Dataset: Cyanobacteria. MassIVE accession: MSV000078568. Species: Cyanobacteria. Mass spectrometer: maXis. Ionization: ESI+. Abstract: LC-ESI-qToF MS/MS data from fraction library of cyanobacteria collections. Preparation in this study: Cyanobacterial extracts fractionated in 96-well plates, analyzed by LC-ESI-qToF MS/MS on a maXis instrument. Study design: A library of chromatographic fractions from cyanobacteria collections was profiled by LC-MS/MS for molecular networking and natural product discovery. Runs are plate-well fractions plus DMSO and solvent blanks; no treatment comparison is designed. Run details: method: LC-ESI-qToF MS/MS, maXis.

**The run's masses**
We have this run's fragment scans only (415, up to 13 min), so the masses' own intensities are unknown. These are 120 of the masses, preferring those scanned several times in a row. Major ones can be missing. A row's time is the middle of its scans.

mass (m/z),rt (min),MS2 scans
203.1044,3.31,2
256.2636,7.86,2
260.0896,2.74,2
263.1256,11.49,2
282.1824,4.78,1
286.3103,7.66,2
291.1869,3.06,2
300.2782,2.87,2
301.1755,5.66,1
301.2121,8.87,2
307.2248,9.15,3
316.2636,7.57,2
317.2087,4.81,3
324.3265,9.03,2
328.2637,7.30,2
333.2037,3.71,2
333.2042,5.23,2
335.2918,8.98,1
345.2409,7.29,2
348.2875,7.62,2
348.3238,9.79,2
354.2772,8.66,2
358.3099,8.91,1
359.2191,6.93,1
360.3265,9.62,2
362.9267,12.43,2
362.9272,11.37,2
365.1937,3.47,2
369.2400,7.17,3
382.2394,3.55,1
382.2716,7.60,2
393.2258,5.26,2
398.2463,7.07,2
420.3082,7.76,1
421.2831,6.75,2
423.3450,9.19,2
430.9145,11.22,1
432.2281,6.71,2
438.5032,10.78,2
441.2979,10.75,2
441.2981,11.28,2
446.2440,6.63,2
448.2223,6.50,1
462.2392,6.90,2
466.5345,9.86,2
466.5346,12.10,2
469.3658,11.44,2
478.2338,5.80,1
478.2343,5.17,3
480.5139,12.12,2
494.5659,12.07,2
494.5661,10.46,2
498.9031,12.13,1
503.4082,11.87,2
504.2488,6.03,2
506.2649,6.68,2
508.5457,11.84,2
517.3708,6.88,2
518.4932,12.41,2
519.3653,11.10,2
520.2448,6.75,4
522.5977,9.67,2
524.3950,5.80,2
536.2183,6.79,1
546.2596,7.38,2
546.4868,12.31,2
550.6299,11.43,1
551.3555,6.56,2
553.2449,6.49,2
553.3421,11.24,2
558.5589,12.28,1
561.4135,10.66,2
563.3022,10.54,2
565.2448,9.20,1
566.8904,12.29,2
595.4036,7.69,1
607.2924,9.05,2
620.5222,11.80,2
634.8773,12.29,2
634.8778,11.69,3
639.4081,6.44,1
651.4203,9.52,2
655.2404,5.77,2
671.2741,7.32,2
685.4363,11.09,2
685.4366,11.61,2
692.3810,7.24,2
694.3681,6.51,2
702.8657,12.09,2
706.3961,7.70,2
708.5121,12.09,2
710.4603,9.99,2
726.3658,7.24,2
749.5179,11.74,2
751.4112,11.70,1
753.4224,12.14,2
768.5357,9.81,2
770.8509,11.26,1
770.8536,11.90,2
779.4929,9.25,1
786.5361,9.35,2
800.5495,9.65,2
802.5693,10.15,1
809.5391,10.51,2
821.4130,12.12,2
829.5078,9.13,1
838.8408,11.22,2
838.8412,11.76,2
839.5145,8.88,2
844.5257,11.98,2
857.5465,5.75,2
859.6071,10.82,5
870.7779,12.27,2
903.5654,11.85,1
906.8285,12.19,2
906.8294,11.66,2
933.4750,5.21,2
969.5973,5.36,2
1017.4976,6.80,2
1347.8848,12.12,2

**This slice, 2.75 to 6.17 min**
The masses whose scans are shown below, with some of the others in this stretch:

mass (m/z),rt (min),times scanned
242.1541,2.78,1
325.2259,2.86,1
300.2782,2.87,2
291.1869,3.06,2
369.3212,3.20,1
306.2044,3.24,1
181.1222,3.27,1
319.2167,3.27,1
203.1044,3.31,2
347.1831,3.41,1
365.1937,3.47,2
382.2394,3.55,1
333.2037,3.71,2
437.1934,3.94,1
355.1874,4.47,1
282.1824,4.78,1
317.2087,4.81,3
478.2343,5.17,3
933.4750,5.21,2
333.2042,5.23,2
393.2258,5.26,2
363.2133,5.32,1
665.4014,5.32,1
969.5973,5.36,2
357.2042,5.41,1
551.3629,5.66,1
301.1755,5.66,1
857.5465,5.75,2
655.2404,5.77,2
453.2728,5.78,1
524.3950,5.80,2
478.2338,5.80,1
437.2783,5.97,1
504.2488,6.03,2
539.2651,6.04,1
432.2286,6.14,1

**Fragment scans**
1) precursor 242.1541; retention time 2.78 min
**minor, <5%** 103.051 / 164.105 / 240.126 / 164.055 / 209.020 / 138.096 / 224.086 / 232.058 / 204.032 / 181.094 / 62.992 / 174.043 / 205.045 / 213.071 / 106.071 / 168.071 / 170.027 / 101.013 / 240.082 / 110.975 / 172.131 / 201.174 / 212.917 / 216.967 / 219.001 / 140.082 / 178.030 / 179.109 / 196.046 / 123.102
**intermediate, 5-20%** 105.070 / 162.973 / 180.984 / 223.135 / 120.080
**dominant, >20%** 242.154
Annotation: Best ion formula, uncertain: C16H20NO+.

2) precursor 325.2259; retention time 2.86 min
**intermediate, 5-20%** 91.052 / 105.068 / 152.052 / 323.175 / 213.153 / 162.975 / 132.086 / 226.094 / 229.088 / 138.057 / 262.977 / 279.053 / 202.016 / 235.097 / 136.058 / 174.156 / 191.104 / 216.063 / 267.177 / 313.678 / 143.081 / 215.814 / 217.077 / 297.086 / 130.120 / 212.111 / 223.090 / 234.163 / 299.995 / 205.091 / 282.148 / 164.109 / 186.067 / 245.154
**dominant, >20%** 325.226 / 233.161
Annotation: Best ion formula, uncertain: C21H29N2O+. Much of the strong signal is not assigned to this ion.

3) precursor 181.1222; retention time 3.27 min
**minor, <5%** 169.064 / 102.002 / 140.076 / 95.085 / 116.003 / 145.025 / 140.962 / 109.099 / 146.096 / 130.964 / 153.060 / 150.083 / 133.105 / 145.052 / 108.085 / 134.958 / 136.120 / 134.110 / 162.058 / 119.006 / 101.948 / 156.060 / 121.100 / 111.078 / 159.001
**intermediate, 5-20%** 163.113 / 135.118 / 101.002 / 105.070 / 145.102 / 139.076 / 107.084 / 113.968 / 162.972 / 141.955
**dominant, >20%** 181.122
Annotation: Composition C11H17O2+; not identified further.

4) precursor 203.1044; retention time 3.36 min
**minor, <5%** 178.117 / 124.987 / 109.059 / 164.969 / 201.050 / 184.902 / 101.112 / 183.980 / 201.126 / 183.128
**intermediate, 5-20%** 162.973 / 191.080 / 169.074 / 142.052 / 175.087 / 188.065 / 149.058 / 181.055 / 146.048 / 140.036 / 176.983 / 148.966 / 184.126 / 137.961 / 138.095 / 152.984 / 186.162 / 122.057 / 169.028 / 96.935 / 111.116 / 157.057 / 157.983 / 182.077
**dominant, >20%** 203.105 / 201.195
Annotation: Best ion formula, uncertain: C11H16NaO2+. Another ion of the same compound would help confirm this.

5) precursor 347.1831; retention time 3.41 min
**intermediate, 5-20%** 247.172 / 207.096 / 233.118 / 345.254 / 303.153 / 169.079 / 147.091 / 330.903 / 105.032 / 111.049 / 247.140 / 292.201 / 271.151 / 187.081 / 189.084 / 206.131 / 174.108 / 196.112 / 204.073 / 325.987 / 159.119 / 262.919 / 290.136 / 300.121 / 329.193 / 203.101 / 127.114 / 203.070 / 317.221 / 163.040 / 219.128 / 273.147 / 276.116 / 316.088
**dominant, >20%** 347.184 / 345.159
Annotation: Best ion formula, uncertain: C20H27O5+. A better scan would help confirm this.

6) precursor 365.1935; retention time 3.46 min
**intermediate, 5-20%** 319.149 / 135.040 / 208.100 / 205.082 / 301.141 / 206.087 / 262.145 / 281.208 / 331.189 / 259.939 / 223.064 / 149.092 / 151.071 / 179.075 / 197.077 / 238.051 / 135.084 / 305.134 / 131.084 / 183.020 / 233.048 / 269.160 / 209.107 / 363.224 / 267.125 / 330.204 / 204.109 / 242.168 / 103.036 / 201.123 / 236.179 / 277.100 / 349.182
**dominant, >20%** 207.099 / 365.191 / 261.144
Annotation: C18H30NaO6+; most likely C18H30O6 as [M+Na]+. No structure assigned. A better scan would help confirm this.
Peaks:
  m/z 135.040 C6H8NaO2+
  m/z 149.092 C8H14NaO+
  m/z 151.071 C7H12NaO2+
  m/z 197.077 C8H14NaO4+
  m/z 201.123 C12H18NaO+
  m/z 205.082 C10H14NaO3+
  m/z 207.099 C10H16NaO3+
  m/z 261.144 C14H22NaO3+
  m/z 267.125 C14H19O5+
  m/z 305.134 C15H22NaO5+
  m/z 319.149 C16H24NaO5+
  m/z 365.191 C18H30NaO6+ precursor

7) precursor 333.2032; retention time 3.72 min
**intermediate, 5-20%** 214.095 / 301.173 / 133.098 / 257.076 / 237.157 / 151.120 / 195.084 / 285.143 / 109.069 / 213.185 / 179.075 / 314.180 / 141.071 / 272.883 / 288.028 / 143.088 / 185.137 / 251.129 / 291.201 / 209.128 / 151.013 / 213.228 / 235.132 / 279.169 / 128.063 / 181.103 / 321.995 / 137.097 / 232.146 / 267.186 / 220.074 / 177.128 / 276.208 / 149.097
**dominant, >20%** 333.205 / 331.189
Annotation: Best ion formula, uncertain: C20H29O4+. A better scan would help confirm this.

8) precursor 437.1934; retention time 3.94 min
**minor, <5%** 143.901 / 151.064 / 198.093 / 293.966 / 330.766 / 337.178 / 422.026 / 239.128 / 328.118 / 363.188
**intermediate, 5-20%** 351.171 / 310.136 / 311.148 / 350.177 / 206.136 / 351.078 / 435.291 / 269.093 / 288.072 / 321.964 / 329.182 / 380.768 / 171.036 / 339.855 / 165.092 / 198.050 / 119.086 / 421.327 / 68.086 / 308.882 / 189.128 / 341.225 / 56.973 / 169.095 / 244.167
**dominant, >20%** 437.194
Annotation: Best ion formula, uncertain: C24H30NaO6+. Another ion of the same compound would help confirm this.

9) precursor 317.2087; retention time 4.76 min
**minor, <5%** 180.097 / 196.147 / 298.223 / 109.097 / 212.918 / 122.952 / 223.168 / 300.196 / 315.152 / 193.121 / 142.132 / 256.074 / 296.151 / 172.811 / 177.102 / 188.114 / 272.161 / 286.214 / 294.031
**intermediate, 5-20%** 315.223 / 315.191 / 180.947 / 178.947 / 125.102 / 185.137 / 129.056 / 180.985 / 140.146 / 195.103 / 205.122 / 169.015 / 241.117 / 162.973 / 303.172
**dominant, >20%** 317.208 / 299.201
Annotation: Best ion formula, uncertain: C20H29O3+. A better scan would help confirm this.

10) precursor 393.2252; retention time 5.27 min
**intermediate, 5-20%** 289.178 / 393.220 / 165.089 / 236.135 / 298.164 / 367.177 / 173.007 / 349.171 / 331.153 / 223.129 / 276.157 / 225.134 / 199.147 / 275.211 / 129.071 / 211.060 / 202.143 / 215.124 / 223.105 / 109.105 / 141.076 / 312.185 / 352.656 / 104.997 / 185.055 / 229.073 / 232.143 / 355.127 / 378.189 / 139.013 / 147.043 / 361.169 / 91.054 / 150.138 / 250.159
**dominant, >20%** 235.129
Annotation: Best ion formula, uncertain: C20H34NaO6+. A better scan would help confirm this.
Peaks:
  m/z 91.054 C7H7+
  m/z 129.071 C10H9+
  m/z 165.089 C8H14NaO2+
  m/z 215.124 C9H20NaO4+
  m/z 223.129 C11H20NaO3+
  m/z 225.134 C9H21O6+
  m/z 229.073 C10H13O6+
  m/z 235.129 C12H20NaO3+

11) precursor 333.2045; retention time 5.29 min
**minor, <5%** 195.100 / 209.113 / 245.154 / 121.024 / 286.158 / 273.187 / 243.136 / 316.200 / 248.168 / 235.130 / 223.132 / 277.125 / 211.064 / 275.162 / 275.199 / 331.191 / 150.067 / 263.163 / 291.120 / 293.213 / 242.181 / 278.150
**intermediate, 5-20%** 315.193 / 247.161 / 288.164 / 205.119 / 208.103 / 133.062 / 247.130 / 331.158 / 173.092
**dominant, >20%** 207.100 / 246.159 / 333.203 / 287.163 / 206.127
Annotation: C18H30NaO4+; most likely C18H30O4 as [M+Na]+. No structure assigned.
Peaks:
  m/z 133.062 C7H10NaO+
  m/z 173.092 C10H14NaO+
  m/z 205.119 C11H18NaO2+
  m/z 247.130 C13H20NaO3+
  m/z 287.163 C16H24NaO3+
  m/z 315.193 C18H28NaO3+
  m/z 333.203 C18H30NaO4+ precursor

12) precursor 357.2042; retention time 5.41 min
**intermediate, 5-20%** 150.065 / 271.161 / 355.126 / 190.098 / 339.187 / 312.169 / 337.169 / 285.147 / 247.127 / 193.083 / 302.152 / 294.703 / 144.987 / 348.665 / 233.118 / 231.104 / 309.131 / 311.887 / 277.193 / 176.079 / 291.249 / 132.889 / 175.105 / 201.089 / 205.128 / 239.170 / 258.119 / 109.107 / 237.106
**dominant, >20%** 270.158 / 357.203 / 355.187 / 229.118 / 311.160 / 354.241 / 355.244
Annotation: Best ion formula, uncertain: C20H30NaO4+. A better scan would help confirm this.
Peaks:
  m/z 193.083 C9H14NaO3+
  m/z 229.118 C13H18NaO2+
  m/z 233.118 C14H17O3+
  m/z 311.160 C18H24NaO3+
  m/z 357.203 C20H30NaO4+ precursor

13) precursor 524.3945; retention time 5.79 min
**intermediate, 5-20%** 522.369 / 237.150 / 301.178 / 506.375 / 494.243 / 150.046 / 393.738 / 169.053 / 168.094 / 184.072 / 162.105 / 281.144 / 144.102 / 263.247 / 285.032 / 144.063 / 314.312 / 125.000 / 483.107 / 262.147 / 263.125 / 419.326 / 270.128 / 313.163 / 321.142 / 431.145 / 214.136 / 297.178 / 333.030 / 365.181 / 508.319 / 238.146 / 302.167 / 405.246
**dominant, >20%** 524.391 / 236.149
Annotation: Best ion formula, uncertain: C30H54NO6+.

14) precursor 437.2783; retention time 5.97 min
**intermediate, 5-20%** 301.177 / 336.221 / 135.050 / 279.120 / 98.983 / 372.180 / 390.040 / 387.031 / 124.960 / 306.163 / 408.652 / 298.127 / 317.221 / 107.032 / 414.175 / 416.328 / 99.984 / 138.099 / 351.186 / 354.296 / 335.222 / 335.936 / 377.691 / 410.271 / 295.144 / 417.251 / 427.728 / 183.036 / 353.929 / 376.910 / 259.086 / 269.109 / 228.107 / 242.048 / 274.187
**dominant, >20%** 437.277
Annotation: Best ion formula, uncertain: C25H38N2NaO3+. Another ion of the same compound would help confirm this.

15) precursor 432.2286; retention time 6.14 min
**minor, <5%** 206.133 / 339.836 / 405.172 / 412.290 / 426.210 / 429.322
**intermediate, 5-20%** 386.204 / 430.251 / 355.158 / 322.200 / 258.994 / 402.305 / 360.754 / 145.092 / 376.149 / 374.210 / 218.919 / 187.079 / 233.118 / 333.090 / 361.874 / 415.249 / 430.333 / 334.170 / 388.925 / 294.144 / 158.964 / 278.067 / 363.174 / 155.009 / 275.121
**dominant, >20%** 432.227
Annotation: Best ion formula, uncertain: C23H36ClNNaO3+. Another ion of the same compound would help confirm this.

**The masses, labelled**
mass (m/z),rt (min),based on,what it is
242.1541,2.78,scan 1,tentatively C16H20NO+
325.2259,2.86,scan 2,tentatively C21H29N2O+ (the spectrum may be mixed)
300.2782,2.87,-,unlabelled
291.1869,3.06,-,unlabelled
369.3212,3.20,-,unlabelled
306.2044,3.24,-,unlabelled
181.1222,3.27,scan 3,probably C11H17O2+
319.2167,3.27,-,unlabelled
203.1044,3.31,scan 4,tentatively C11H16NaO2+
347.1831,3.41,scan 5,tentatively C20H27O5+
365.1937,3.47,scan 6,probably C18H30O6 [M+Na]+
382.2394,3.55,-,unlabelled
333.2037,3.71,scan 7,tentatively C20H29O4+
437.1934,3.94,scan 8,tentatively C24H30NaO6+
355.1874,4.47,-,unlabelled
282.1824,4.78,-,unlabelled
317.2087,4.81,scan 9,tentatively C20H29O3+
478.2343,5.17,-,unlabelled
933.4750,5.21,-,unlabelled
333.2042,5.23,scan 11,probably C18H30O4 [M+Na]+
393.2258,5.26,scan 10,tentatively C20H34NaO6+
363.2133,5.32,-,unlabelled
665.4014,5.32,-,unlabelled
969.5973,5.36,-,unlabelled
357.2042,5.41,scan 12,tentatively C20H30NaO4+
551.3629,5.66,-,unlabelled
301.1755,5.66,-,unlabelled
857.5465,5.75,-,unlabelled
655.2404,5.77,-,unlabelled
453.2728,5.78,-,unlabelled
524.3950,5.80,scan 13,tentatively C30H54NO6+
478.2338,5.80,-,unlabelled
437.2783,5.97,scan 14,tentatively C25H38N2NaO3+
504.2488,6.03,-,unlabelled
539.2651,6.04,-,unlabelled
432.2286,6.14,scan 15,tentatively C23H36ClNNaO3+